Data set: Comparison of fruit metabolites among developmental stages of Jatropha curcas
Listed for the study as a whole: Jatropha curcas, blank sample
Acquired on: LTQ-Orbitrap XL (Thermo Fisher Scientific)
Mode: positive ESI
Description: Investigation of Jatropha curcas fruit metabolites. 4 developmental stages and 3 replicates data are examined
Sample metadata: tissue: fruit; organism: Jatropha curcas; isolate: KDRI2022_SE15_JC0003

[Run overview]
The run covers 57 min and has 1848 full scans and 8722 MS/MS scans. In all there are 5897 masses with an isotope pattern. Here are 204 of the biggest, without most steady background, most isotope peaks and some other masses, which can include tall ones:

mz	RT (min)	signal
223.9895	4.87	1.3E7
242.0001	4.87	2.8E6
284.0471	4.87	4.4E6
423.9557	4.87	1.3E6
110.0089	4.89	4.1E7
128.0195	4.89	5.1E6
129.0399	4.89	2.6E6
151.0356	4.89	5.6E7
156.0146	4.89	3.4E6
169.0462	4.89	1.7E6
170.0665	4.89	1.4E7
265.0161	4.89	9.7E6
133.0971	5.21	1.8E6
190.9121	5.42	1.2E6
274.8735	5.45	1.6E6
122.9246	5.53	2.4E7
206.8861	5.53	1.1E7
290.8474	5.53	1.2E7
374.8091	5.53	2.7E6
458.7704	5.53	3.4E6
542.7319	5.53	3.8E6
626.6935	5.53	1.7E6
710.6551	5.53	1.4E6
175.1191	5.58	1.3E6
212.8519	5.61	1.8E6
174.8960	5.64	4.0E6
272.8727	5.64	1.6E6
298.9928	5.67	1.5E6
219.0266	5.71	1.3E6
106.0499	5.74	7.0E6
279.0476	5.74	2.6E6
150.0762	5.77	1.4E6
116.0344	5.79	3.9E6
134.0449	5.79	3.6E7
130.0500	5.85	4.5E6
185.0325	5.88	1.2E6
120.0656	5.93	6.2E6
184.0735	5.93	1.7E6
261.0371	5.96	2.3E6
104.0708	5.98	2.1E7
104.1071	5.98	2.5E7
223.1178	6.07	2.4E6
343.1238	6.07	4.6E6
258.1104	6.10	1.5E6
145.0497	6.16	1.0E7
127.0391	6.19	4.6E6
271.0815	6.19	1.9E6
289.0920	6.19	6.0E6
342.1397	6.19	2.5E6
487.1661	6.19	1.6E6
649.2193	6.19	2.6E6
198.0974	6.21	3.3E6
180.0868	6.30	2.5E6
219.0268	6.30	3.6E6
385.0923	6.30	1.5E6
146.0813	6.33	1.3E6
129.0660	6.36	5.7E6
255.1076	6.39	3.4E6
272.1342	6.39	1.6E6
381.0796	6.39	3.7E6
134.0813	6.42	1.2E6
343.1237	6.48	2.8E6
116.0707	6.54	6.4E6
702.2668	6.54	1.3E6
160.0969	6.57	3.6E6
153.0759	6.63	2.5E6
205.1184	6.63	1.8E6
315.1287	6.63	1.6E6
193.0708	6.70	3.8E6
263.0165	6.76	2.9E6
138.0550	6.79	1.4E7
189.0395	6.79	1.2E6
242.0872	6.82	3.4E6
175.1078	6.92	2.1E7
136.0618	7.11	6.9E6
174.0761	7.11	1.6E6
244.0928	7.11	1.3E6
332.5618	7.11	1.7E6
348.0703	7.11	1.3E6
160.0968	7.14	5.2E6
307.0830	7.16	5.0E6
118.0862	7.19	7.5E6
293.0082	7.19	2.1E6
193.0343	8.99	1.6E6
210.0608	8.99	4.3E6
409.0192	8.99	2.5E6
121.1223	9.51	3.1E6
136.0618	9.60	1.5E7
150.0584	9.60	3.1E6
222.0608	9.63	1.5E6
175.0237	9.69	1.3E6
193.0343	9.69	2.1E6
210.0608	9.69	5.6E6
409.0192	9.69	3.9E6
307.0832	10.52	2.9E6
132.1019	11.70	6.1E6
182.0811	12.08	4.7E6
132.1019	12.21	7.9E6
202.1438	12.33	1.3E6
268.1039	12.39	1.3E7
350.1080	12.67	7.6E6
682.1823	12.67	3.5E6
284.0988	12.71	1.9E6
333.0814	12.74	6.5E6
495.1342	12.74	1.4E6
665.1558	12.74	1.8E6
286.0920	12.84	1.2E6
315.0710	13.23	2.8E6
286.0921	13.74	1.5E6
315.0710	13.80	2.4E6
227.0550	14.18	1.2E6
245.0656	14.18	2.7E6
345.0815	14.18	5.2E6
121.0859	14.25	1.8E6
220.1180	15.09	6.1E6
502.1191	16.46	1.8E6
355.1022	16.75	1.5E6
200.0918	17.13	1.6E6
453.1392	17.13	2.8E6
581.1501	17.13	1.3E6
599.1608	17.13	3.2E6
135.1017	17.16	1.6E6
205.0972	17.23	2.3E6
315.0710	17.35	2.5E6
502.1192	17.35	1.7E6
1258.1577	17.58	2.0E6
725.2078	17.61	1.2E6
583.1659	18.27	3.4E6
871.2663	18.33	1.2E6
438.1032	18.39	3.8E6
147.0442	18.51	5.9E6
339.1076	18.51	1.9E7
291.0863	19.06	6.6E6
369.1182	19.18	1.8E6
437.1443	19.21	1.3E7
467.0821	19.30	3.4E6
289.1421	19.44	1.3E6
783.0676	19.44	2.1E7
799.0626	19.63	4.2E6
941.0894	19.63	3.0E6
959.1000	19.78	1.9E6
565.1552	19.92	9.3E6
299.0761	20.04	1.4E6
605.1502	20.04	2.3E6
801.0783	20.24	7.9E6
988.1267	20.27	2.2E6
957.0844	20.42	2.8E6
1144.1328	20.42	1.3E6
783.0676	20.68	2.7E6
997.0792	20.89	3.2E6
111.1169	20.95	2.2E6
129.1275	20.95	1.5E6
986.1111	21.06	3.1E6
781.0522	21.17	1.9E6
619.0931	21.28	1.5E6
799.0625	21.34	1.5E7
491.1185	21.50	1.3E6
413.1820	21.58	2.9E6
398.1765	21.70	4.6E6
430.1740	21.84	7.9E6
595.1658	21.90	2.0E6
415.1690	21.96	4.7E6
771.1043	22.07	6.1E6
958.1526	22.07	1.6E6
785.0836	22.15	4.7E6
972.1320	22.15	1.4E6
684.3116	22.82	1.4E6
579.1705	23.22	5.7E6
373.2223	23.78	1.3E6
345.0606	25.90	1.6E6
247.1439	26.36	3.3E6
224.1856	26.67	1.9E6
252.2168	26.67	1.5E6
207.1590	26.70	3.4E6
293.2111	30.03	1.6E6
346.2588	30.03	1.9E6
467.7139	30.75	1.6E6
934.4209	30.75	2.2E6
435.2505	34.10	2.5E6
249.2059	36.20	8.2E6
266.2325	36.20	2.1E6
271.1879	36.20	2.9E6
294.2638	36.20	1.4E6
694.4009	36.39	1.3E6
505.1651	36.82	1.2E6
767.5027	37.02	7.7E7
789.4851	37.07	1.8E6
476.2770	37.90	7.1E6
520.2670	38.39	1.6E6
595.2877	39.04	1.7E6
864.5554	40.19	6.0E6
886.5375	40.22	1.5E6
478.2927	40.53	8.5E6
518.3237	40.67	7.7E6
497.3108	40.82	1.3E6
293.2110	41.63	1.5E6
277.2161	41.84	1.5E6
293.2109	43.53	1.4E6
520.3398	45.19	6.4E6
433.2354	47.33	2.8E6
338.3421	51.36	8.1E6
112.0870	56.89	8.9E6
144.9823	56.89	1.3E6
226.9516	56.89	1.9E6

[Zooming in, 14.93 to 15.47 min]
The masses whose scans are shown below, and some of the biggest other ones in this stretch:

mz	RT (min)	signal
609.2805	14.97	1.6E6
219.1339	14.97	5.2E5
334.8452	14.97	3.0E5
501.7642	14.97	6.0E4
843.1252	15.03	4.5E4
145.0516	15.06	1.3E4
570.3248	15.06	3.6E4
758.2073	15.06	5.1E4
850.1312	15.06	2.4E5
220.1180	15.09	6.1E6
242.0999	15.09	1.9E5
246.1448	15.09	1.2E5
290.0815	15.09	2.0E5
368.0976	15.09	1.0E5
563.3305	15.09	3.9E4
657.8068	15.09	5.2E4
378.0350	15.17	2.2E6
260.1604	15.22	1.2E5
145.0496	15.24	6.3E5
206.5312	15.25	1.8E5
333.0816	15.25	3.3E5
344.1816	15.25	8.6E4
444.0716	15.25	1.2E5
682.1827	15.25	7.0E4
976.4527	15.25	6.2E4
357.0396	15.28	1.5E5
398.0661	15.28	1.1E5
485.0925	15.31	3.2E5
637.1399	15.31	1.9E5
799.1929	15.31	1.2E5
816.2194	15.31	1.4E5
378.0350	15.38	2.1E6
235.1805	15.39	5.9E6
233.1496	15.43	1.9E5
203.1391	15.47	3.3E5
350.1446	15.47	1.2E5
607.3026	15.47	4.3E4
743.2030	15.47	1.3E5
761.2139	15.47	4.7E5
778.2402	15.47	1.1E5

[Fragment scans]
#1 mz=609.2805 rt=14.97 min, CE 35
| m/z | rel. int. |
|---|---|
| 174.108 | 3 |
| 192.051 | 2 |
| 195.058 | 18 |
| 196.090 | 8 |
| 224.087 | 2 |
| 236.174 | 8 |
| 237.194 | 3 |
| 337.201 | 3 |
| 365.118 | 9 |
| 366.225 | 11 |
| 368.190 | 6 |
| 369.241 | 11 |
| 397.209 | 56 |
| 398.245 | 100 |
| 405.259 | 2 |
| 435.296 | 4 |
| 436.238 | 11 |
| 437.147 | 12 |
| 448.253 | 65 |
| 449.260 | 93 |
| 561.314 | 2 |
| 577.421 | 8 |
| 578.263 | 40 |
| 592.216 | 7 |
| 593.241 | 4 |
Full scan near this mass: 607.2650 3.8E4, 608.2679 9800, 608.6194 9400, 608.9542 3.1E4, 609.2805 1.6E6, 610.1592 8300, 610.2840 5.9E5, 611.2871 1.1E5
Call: Tentatively Reserpine, COC(=O)C1C2CC3c4[nH]c5cc(OC)ccc5c4CCN3CC2CC(OC(=O)c2cc(OC)c(OC)c(OC)c2)C1OC (C33H40N2O9, [M+H]+). A better scan would help confirm this.
Possible structures for C33H40N2O9 [M+H]+ (probability): Reserpine, COC(=O)C1C2CC3c4[nH]c5cc(OC)ccc5c4CCN3CC2CC(OC(=O)c2cc(OC)c(OC)c(OC)c2)C1OC: 58%; Methoserpidine, COC(=O)C1C2CC3c4[nH]c5ccc(OC)cc5c4CCN3CC2CC(OC(=O)c2cc(OC)c(OC)c(OC)c2)C1OC: 6%; none of these: 36%
Peak formulas, by exact mass: 368.190: C15H30NO9+; 449.260: C31H33N2O+

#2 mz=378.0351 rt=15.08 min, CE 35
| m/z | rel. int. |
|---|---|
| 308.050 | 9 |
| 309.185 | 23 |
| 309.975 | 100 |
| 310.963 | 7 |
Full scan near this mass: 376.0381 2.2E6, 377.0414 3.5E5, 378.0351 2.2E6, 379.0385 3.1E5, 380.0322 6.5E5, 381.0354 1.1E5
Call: Likely inorganic or metal-containing ion. A better scan would help confirm this.

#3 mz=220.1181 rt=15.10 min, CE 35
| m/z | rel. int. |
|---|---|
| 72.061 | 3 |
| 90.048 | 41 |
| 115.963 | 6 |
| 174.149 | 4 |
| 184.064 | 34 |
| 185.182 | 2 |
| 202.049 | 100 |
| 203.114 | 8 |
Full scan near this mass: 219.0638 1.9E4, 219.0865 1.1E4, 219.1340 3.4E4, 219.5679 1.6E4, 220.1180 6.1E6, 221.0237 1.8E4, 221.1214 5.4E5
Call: Ion formula probably C9H18NO5+. A better scan would help confirm this. Much of the strong signal is not assigned to this ion.

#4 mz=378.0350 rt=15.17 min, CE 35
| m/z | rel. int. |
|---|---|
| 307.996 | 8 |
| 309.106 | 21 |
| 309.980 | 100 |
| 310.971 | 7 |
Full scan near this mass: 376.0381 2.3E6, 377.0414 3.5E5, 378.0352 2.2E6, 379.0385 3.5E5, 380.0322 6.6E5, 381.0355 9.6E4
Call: Likely inorganic or metal-containing ion. A better scan would help confirm this.

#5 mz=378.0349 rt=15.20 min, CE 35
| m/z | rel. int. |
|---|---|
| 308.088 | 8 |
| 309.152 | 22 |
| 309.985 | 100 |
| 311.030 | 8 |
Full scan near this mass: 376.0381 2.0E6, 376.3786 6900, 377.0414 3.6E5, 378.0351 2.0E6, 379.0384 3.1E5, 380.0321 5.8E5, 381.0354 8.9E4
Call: Likely inorganic or metal-containing ion. A better scan would help confirm this.

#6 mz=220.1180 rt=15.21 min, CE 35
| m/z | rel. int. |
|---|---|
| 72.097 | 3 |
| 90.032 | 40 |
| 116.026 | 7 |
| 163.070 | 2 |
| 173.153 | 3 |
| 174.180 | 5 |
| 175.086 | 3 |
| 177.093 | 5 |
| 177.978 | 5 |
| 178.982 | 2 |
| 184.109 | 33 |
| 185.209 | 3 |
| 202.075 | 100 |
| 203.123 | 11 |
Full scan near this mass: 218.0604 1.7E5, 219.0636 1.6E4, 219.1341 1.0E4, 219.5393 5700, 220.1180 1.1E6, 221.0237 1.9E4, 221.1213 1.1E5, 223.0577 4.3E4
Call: Ion formula probably C9H18NO5+. A better scan would help confirm this. Much of the strong signal is not assigned to this ion.

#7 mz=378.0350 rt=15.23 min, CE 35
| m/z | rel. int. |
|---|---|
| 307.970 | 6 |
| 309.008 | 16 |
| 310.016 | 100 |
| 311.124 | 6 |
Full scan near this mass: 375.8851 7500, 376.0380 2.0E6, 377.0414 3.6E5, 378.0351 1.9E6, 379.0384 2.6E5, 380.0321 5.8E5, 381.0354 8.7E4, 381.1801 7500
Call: Likely inorganic or metal-containing ion. A better scan would help confirm this.

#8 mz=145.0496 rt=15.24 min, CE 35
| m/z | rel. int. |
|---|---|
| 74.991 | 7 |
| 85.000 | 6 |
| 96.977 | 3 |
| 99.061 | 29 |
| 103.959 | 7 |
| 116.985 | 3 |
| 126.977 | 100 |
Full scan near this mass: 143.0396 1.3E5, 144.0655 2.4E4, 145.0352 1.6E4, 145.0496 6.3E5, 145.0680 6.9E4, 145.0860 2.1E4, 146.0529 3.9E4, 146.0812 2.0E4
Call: Ion formula probably C6H9O4+. A better scan would help confirm this. Much of the strong signal is not assigned to this ion.

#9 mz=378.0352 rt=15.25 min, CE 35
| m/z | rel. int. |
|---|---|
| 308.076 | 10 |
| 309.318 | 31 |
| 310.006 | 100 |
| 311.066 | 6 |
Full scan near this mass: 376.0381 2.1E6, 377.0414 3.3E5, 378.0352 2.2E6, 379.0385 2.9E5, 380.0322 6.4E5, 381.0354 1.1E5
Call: Likely inorganic or metal-containing ion. A better scan would help confirm this.

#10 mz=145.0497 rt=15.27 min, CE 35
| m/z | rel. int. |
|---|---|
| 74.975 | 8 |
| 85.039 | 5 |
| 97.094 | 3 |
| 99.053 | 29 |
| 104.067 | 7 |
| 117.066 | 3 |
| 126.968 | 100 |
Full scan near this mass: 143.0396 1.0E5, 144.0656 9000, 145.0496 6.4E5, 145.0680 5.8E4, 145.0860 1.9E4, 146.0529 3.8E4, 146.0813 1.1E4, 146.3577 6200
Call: Ion formula probably C6H9O4+. A better scan would help confirm this. Much of the strong signal is not assigned to this ion.

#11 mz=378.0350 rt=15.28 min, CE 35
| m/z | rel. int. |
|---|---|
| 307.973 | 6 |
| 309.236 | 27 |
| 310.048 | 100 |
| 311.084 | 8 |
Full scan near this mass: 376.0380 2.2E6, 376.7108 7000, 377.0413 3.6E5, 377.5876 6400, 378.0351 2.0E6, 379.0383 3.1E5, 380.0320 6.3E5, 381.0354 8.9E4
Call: Likely inorganic or metal-containing ion. A better scan would help confirm this.

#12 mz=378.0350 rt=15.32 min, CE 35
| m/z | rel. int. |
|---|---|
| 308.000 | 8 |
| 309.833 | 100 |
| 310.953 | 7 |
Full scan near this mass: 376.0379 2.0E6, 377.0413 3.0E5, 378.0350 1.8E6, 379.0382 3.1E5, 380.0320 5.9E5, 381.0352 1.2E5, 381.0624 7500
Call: Likely inorganic or metal-containing ion. A better scan would help confirm this.

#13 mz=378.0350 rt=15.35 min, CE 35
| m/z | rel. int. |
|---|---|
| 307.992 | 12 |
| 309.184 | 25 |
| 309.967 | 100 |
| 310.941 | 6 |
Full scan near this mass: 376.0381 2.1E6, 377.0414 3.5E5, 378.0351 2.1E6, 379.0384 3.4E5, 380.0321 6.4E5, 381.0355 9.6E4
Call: Likely inorganic or metal-containing ion. A better scan would help confirm this.

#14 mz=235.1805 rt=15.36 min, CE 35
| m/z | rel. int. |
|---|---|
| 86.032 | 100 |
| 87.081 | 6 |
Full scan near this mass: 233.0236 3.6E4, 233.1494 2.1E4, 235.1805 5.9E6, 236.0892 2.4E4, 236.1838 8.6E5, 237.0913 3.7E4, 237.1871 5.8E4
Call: Ion formula probably C14H23N2O+. Much of the strong signal is not assigned to this ion.

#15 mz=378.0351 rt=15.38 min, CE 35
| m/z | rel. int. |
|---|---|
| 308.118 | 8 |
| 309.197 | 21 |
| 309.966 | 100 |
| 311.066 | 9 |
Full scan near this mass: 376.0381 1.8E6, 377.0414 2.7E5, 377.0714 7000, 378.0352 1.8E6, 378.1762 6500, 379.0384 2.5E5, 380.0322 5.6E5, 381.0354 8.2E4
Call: Likely inorganic or metal-containing ion. A better scan would help confirm this.

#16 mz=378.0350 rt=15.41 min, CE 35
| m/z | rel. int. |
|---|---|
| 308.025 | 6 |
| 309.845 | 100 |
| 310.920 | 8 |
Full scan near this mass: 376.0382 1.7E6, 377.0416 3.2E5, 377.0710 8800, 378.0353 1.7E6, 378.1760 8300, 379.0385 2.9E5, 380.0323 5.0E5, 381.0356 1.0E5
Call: Likely inorganic or metal-containing ion. A better scan would help confirm this.

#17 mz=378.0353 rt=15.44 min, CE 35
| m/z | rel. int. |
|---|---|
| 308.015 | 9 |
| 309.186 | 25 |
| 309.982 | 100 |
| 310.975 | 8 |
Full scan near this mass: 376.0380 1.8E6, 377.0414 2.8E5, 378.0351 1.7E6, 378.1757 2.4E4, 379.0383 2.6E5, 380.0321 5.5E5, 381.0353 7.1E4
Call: Likely inorganic or metal-containing ion. A better scan would help confirm this.

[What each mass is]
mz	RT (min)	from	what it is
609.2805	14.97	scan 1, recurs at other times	tentatively Reserpine, C33H40N2O9 [M+H]+, often an added standard (perhaps background, or a peak's tail)
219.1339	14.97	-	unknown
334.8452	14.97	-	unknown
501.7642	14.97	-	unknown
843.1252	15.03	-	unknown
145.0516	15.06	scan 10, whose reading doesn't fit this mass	unknown
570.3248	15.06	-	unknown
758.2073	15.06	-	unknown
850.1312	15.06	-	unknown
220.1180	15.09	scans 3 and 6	tentatively C9H18NO5+ (the spectrum may be mixed)
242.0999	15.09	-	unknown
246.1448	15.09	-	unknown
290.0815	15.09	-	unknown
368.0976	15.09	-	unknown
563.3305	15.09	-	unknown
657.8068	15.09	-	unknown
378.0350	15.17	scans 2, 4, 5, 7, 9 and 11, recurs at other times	probably an inorganic or metal-containing ion (perhaps background, or a peak's tail)
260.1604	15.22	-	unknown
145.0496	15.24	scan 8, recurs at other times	tentatively C6H9O4+ (the spectrum may be mixed) (perhaps background, or a peak's tail)
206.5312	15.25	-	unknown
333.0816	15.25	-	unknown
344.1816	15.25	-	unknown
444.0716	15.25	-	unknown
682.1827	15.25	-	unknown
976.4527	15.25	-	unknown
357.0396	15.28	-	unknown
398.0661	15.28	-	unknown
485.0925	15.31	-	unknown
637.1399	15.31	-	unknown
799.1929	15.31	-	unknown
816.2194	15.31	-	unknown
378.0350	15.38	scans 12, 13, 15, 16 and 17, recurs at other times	probably an inorganic or metal-containing ion (perhaps background, or a peak's tail)
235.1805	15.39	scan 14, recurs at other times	tentatively C14H23N2O+ (the spectrum may be mixed) (perhaps background, or a peak's tail)
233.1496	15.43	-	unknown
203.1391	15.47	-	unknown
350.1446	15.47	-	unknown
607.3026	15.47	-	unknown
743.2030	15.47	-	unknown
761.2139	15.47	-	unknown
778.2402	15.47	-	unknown